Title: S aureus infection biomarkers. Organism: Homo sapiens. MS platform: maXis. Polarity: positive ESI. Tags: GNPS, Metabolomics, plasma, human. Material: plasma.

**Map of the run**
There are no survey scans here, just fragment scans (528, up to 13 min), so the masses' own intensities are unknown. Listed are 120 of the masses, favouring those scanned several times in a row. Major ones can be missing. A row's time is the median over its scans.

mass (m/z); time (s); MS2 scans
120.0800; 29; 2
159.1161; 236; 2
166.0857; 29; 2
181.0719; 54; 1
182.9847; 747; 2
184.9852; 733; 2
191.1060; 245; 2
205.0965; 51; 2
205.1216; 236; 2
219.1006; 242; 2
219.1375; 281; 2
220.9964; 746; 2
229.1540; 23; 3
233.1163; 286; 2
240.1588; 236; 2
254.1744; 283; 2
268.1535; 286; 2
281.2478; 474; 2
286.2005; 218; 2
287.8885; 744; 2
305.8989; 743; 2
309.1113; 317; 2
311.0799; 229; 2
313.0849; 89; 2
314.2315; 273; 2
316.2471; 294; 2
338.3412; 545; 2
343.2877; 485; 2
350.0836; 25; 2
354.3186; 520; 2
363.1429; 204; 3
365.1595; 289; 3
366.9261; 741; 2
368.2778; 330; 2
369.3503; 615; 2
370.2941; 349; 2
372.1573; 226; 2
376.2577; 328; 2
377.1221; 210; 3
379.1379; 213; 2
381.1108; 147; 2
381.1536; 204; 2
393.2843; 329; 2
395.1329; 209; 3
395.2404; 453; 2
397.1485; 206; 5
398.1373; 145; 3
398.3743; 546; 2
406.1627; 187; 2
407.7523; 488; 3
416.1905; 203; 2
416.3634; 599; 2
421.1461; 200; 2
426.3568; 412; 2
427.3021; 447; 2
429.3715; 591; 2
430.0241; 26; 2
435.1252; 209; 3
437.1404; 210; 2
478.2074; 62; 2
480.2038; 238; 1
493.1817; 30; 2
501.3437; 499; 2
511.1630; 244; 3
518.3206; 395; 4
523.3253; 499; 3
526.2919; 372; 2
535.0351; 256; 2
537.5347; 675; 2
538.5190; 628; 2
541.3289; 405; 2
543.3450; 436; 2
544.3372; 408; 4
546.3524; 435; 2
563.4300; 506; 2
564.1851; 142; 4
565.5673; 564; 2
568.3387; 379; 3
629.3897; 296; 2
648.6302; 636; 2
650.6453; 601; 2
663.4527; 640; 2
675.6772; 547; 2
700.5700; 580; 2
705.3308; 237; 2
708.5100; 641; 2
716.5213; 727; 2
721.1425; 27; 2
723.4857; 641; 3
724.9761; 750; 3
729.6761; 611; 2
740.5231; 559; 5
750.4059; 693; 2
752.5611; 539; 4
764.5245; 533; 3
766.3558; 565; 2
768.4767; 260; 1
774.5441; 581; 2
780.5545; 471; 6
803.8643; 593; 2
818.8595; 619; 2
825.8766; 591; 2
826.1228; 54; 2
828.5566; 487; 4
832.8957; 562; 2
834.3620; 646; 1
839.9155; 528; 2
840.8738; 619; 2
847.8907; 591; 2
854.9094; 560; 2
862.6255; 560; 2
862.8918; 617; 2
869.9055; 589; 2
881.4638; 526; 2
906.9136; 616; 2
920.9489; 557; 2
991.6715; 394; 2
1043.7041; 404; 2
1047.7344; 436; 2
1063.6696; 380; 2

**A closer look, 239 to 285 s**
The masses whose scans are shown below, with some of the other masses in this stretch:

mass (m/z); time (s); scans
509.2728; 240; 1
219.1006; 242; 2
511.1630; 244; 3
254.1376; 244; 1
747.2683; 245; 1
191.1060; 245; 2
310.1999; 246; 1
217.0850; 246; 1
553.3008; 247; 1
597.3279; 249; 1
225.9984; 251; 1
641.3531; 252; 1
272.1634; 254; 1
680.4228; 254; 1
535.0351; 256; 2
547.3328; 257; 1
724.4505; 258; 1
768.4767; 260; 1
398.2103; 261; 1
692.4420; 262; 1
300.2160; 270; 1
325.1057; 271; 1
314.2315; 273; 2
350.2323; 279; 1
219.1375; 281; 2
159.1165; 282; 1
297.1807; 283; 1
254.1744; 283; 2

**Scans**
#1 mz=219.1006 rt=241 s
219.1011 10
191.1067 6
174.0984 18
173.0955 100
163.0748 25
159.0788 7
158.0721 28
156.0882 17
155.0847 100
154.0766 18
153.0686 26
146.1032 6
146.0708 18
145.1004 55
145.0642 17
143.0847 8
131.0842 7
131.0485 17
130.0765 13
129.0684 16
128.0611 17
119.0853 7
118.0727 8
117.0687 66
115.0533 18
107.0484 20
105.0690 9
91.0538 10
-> Ion C13H15O3+, likely [M+H]+ of C13H14O3; structure open.
Structure candidates for C13H14O3 [M+H]+, most likely first: 2-(2-methyl-3-oxo-1,2-dihydroinden-5-yl)propanoic acid, CC1Cc2ccc(C(C)C(=O)O)cc2C1=O: 0.13; other: 0.87
Assigned peaks: m/z 219.1011 C13H15O3+ (precursor); m/z 191.1067 C12H15O2+ (CO lost); m/z 173.0955 C12H13O+ (CH2O2 lost); m/z 163.0748 C10H11O2+ (C3H4O lost); m/z 158.0721 C11H10O+•; m/z 155.0847 C12H11+ (CH2O2 + H2O lost); m/z 154.0766 C12H10+•; m/z 153.0686 C12H9+; m/z 145.1004 C11H13+ (C2H2O3 lost); m/z 145.0642 C10H9O+ (C3H6O2 lost); m/z 143.0847 C11H11+ (C2H4O3 lost); m/z 131.0842 C10H11+ (C3H4O3 lost); m/z 131.0485 C9H7O+ (C4H8O2 lost); m/z 130.0765 C10H10+•; m/z 128.0611 C10H8+•; m/z 119.0853 C9H11+; m/z 117.0687 C9H9+; m/z 115.0533 C9H7+; m/z 107.0484 C7H7O+; m/z 105.0690 C8H9+; m/z 91.0538 C7H7+

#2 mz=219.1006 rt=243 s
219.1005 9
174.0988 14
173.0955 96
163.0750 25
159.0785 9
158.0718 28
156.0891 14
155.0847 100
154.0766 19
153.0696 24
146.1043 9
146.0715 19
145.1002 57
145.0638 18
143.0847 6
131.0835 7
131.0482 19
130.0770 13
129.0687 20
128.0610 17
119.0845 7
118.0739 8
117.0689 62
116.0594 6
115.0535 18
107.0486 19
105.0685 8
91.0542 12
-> Ion C13H15O3+, likely [M+H]+ of C13H14O3; structure open.
Structure candidates for C13H14O3 [M+H]+, most likely first: 2-(2-methyl-3-oxo-1,2-dihydroinden-5-yl)propanoic acid, CC1Cc2ccc(C(C)C(=O)O)cc2C1=O: 0.13; other: 0.87
Assigned peaks: m/z 219.1005 C13H15O3+ (precursor); m/z 173.0955 C12H13O+ (CH2O2 lost); m/z 163.0750 C10H11O2+ (C3H4O lost); m/z 158.0718 C11H10O+•; m/z 155.0847 C12H11+ (CH2O2 + H2O lost); m/z 154.0766 C12H10+•; m/z 153.0696 C12H9+; m/z 146.0715 C10H10O+•; m/z 145.1002 C11H13+ (C2H2O3 lost); m/z 145.0638 C10H9O+ (C3H6O2 lost); m/z 143.0847 C11H11+ (C2H4O3 lost); m/z 131.0482 C9H7O+ (C4H8O2 lost); m/z 130.0770 C10H10+•; m/z 129.0687 C10H9+ (C3H6O3 lost); m/z 128.0610 C10H8+•; m/z 119.0845 C9H11+; m/z 117.0689 C9H9+; m/z 115.0535 C9H7+; m/z 107.0486 C7H7O+; m/z 105.0685 C8H9+; m/z 91.0542 C7H7+

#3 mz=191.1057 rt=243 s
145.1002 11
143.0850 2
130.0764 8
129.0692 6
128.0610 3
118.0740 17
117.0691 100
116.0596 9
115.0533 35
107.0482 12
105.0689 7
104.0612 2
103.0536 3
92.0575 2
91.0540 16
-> The ion is C12H15O2+.
Assigned peaks: m/z 145.1002 C11H13+ (CH2O2 lost); m/z 129.0692 C10H9+ (C2H6O2 lost); m/z 117.0691 C9H9+ (C3H6O2 lost); m/z 115.0533 C9H7+ (C3H8O2 lost); m/z 107.0482 C7H7O+ (C5H8O lost); m/z 105.0689 C8H9+ (C4H6O2 lost); m/z 91.0540 C7H7+

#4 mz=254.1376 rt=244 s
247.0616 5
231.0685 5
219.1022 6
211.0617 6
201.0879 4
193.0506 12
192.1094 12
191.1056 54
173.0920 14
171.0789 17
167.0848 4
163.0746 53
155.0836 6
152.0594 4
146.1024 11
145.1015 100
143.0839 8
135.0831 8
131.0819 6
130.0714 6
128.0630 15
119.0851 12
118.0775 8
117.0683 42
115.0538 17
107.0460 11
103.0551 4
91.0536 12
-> [M+NH4]+ of C13H16O4, probably Ibuprofen carboxy acid, CC(Cc1ccc(C(C)C(=O)O)cc1)C(=O)O. Likely class: Phenylpropanoic acids.
Structure candidates for C13H16O4 [M+NH4]+, most likely first: Ibuprofen carboxy acid, CC(Cc1ccc(C(C)C(=O)O)cc1)C(=O)O: 0.82; 2-[3-(1-carboxyethyl)-5-methylphenyl]propanoic acid, Cc1cc(C(C)C(=O)O)cc(C(C)C(=O)O)c1: 0.04; other: 0.14
Assigned peaks: m/z 191.1056 C12H15O2+ (CH5NO2 lost); m/z 171.0789 C12H11O+; m/z 163.0746 C10H11O2+ (C3H9NO2 lost); m/z 145.1015 C11H13+; m/z 119.0851 C9H11+; m/z 115.0538 C9H7+; m/z 91.0536 C7H7+ benzyl/tropylium

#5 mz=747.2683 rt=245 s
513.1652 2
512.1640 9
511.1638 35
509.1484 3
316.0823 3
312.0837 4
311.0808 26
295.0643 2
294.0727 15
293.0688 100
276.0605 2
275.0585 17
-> Tentative formulas, best first: C27H48N4O18P+, score 0.18.

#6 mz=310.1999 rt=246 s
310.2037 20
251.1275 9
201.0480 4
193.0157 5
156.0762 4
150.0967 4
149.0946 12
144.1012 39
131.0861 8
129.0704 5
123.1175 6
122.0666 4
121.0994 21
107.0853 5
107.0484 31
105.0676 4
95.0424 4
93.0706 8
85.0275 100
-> Lipid: CAR 10:3 (C17H27NO4, [M+H]+).
Assigned peaks: m/z 310.2037 C17H28NO4+ (precursor); m/z 251.1275 C14H19O4+ (C3H9N lost); m/z 149.0946 C10H13O+; m/z 144.1012 C7H14NO2+; m/z 129.0704 C10H9+; m/z 107.0853 C8H11+; m/z 107.0484 C7H7O+; m/z 85.0275 C4H5O2+

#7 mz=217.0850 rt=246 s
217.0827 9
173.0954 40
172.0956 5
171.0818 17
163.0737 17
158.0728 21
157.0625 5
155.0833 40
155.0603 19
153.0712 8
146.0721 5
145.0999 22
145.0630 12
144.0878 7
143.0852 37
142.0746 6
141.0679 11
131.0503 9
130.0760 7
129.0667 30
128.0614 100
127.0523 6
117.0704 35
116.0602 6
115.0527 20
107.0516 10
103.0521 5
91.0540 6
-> Ion C13H13O3+, likely [M+H]+ of C13H12O3; structure open. Likely class: Naphthalenes. This scan alone may not settle the call.
Assigned peaks: m/z 217.0827 C13H13O3+ (precursor); m/z 173.0954 C12H13O+ (CO2 lost); m/z 158.0728 C11H10O+•; m/z 145.0999 C11H13+ (C2O3 lost); m/z 143.0852 C11H11+ (C2H2O3 lost); m/z 128.0614 C10H8+•; m/z 117.0704 C9H9+; m/z 91.0540 C7H7+

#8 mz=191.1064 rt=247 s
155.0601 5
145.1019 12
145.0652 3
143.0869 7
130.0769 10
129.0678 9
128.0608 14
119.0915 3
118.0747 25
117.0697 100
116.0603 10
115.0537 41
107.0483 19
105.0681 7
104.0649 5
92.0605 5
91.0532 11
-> The ion is C12H15O2+.
Assigned peaks: m/z 128.0608 C10H8+•; m/z 117.0697 C9H9+ (C3H6O2 lost); m/z 115.0537 C9H7+ (C3H8O2 lost); m/z 107.0483 C7H7O+ (C5H8O lost); m/z 91.0532 C7H7+

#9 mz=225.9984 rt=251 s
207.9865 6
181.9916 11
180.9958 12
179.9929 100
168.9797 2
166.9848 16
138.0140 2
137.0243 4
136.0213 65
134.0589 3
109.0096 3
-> [M+H]+ of C9H7NO2S2, probably 2-(1,3-benzothiazol-2-ylsulfanyl)acetic acid, O=C(O)CSc1nc2ccccc2s1. Likely class: Benzothiazoles.
Structure candidates for C9H7NO2S2 [M+H]+, most likely first: 2-(1,3-benzothiazol-2-ylsulfanyl)acetic acid, O=C(O)CSc1nc2ccccc2s1: 0.74; other: 0.26
Assigned peaks: m/z 207.9865 C9H6NOS2+ (H2O lost); m/z 179.9929 C8H6NS2+ (CH2O2 lost); m/z 166.9848 C7H5NS2+•; m/z 136.0213 C7H6NS+ (C2H2O2S lost)

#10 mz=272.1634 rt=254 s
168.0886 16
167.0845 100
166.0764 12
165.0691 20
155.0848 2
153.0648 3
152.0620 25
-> [M+H]+, C17H21NO2, c1ccccc1C(OCC[N+](C)(C)[O-])c1ccccc1, Diphenhydramine-N-oxide [level 2].
Assigned peaks: m/z 167.0845 C13H11+; m/z 166.0764 C13H10+•; m/z 155.0848 C12H11+; m/z 152.0620 C12H8+•

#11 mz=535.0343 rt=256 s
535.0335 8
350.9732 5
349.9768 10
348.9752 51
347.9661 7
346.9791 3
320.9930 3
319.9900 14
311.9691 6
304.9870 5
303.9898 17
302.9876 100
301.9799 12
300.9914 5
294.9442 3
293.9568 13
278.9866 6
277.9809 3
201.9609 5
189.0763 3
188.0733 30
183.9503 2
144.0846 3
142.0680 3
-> Tentative formulas, best first: C14H21N2O16P2+, score 0.15.

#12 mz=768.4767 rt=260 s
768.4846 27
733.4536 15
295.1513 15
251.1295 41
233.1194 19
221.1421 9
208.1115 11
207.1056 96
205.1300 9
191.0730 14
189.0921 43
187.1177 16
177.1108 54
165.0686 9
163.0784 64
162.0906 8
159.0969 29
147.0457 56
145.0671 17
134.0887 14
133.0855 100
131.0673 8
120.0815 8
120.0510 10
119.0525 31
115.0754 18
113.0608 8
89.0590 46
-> Small ions: 115.0754 C6H11O2+, 89.0590 C4H9O2+.

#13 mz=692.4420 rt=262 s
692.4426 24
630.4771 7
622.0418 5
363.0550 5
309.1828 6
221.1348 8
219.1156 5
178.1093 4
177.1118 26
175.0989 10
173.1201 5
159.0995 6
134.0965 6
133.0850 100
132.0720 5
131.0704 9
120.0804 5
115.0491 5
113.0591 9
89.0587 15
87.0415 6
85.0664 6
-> Ion C31H66NO15+, likely [M+NH4]+ of C31H62O15; structure open.
Structure candidates for C31H62O15 [M+NH4]+, most likely first: C=CCOCCOCCOCCOCCOCCOCCOCCOCCOCCOCCOCCOCCOCCOCCO: 0.20; CC(C)(C)OC(=O)CCOCCOCCOCCOCCOCCOCCOCCOCCOCCOCCOCCOCCO: 0.15; OCCOCCOCCOCCOCCOCCOCCOCCOCCOCCOCCOCCOCCOC1CCCCO1: 0.03; other: 0.62
Assigned peaks: m/z 692.4426 C31H66NO15+ (precursor); m/z 309.1828 C21H25O2+; m/z 219.1156 C17H15+; m/z 177.1118 C8H17O4+; m/z 175.0989 C11H13NO+•; m/z 133.0850 C6H13O3+; m/z 131.0704 C6H11O3+; m/z 113.0591 C6H9O2+; m/z 89.0587 C4H9O2+

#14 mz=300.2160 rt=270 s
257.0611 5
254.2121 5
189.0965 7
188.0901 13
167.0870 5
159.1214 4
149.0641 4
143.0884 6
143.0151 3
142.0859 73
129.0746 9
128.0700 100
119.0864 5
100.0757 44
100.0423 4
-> Ion C16H30NO4+, likely [M+H]+ of C16H29NO4; structure open. Likely class: Carboxylic acids and derivatives.
Structure candidates for C16H29NO4 [M+H]+, most likely first: 4-(2-ethylhexoxy)-4-oxo-2-pyrrolidin-1-ylbutanoic acid, CCCCC(CC)COC(=O)CC(C(=O)O)N1CCCC1: 0.22; CCCCC(CC)COC(=O)CCN1CCCC1C(=O)O (in silico): 0.08; other: 0.70
Assigned peaks: m/z 254.2121 C15H28NO2+ (CH2O2 lost); m/z 188.0901 C8H14NO4+; m/z 142.0859 C7H12NO2+; m/z 128.0700 C6H10NO2+; m/z 100.0757 C5H10NO+

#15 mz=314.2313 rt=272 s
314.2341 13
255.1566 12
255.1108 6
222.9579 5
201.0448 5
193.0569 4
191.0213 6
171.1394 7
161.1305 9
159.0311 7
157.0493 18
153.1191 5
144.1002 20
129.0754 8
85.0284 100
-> Lipid: CAR 10:1 (C17H31NO4, [M+H]+).
Assigned peaks: m/z 314.2341 C17H32NO4+ (precursor); m/z 255.1566 C14H23O4+ (C3H9N lost); m/z 157.0493 C7H9O4+; m/z 85.0284 C4H5O2+

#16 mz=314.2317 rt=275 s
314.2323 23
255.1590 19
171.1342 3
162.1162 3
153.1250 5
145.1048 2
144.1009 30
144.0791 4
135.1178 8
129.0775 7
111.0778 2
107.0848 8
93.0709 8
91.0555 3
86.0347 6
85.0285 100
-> Fragments are those of a acylcarnitine. Mass fits CAR 10:1, C17H31NO4, as [M+H]+.
Assigned peaks: m/z 314.2323 C17H32NO4+ (precursor); m/z 255.1590 C14H23O4+ (C3H9N lost); m/z 144.1009 C7H14NO2+; m/z 107.0848 C8H11+; m/z 85.0285 C4H5O2+

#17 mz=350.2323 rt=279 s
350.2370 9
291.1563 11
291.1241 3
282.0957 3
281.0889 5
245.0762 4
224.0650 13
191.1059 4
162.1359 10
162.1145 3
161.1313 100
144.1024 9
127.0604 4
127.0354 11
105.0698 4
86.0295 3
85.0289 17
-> Tentative formulas, best first: C20H32NO4+, score 0.76. Under C20H32NO4+: assigned product ions: 291.1563 C17H23O4+, 161.1313 C12H17+, 105.0698 C8H9+, 85.0289 C4H5O2+.

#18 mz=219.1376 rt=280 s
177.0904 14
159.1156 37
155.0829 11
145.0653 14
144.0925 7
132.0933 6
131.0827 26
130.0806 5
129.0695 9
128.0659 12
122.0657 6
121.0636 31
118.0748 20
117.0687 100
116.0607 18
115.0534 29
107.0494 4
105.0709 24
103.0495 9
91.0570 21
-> The ion is C14H19O2+.
Structure candidates for C14H18O2 [M+H]+, most likely first: methyl (2R)-2-[4-(2-methylprop-1-enyl)phenyl]propanoate, COC(=O)C(C)c1ccc(C=C(C)C)cc1: 0.17; other: 0.83
Assigned peaks: m/z 177.0904 C11H13O2+ (C3H6 lost); m/z 159.1156 C12H15+ (C2H4O2 lost); m/z 129.0695 C10H9+ (C4H10O2 lost); m/z 121.0636 C8H9O+ (C6H10O lost); m/z 117.0687 C9H9+; m/z 116.0607 C9H8+•; m/z 115.0534 C9H7+; m/z 107.0494 C7H7O+

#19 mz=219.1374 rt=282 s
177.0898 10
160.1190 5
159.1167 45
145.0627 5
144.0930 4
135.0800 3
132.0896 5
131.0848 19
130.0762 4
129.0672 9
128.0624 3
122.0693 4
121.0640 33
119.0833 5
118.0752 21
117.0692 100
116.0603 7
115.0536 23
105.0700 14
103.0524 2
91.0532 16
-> The ion is C14H19O2+.
Assigned peaks: m/z 177.0898 C11H13O2+ (C3H6 lost); m/z 159.1167 C12H15+ (C2H4O2 lost); m/z 131.0848 C10H11+ (C4H8O2 lost); m/z 121.0640 C8H9O+ (C6H10O lost); m/z 117.0692 C9H9+; m/z 115.0536 C9H7+; m/z 105.0700 C8H9+; m/z 91.0532 C7H7+

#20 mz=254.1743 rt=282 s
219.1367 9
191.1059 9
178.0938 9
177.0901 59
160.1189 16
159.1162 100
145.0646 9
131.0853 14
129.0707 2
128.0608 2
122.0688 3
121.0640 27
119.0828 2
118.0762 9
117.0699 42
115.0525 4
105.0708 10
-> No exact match. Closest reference: 2-Hydroxyibuprofen, CC(C(=O)O)c1ccc(CC(C)(C)O)cc1 ([M+NH4]+ 240.1594), shifted by +14.0157 (+CH2). (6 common, 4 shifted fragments) That gives C14H20O3 ([M+NH4]+). Most simply one more CH2 (methylated form or homolog), position undetermined. The link is tentative.
Assigned peaks: m/z 219.1367 C14H19O2+ (H2O + NH3 lost); m/z 177.0901 C11H13O2+; m/z 159.1162 C12H15+; m/z 131.0853 C10H11+; m/z 121.0640 C8H9O+; m/z 117.0699 C9H9+

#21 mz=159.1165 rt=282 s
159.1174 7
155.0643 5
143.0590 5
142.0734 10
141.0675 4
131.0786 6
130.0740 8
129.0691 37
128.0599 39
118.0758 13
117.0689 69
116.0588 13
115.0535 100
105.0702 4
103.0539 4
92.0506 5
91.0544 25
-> The ion is C12H15+.
Assigned peaks: m/z 159.1174 C12H15+ (precursor); m/z 129.0691 C10H9+ (C2H6 lost); m/z 117.0689 C9H9+ (C3H6 lost); m/z 115.0535 C9H7+ (C3H8 lost); m/z 105.0702 C8H9+ (C4H6 lost); m/z 103.0539 C8H7+ (C4H8 lost); m/z 91.0544 C7H7+ (C5H8 lost)

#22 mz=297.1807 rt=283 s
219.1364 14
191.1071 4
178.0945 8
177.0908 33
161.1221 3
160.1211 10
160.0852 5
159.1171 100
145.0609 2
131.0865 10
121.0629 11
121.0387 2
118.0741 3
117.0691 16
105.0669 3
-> Tentative formulas, best first: C15H25N2O4+, score 0.35. Small ions: 159.1171 C12H15+, 117.0691 C9H9+.

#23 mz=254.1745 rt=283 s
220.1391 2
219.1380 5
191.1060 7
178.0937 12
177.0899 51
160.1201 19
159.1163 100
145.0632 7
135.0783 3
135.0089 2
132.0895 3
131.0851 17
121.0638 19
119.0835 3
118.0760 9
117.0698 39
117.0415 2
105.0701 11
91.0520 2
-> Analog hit: 2-Hydroxyibuprofen | CC(C(=O)O)c1ccc(CC(C)(C)O)cc1 | [M+NH4]+ | delta +14.0157 | +CH2. (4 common, 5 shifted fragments) That gives C14H20O3 ([M+NH4]+). The link is tentative.
Assigned peaks: m/z 219.1380 C14H19O2+ (H2O + NH3 lost); m/z 177.0899 C11H13O2+; m/z 159.1163 C12H15+; m/z 131.0851 C10H11+; m/z 121.0638 C8H9O+; m/z 117.0698 C9H9+; m/z 105.0701 C8H9+

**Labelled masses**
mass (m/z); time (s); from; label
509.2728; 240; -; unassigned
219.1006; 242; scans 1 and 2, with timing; probably [M+H-H2O]+ of the molecule that gives 254.1376 (likely Ibuprofen carboxy acid)
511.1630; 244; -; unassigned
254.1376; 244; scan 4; likely Ibuprofen carboxy acid, C13H16O4 [M+NH4]+
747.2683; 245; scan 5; unassigned
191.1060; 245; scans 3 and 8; C12H15O2+
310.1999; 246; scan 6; CAR 10:3, C17H27NO4 [M+H]+
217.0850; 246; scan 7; probably C13H12O3 [M+H]+
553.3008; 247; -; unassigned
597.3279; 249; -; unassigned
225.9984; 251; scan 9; likely 2-(1,3-benzothiazol-2-ylsulfanyl)acetic acid, C9H7NO2S2 [M+H]+, usually a lab contaminant
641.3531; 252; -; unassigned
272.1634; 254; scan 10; putatively Diphenhydramine-N-oxide, C17H21NO2 [M+H]+
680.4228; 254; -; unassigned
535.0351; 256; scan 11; unassigned
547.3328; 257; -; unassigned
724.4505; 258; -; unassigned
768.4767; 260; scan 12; unassigned
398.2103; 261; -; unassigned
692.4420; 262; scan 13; probably C31H62O15 [M+NH4]+
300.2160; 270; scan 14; probably C16H29NO4 [M+H]+
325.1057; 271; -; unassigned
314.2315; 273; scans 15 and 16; CAR 10:1, C17H31NO4 [M+H]+
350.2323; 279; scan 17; unassigned
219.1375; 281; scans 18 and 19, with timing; probably [M+H-H2O]+ of the molecule that gives 254.1744 (C14H20O3)
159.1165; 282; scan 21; C12H15+
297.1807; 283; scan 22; unassigned
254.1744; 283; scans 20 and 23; probably C14H20O3 [M+NH4]+

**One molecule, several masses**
- At 244 s, 2 masses probably come from one molecule, likely Ibuprofen carboxy acid (C13H16O4): 254.1376 [M+NH4]+ and 219.1006 [M+H-H2O]+.
- At 283 s, 2 masses probably come from one molecule, C14H20O3: 254.1744 [M+NH4]+ and 219.1375 [M+H-H2O]+.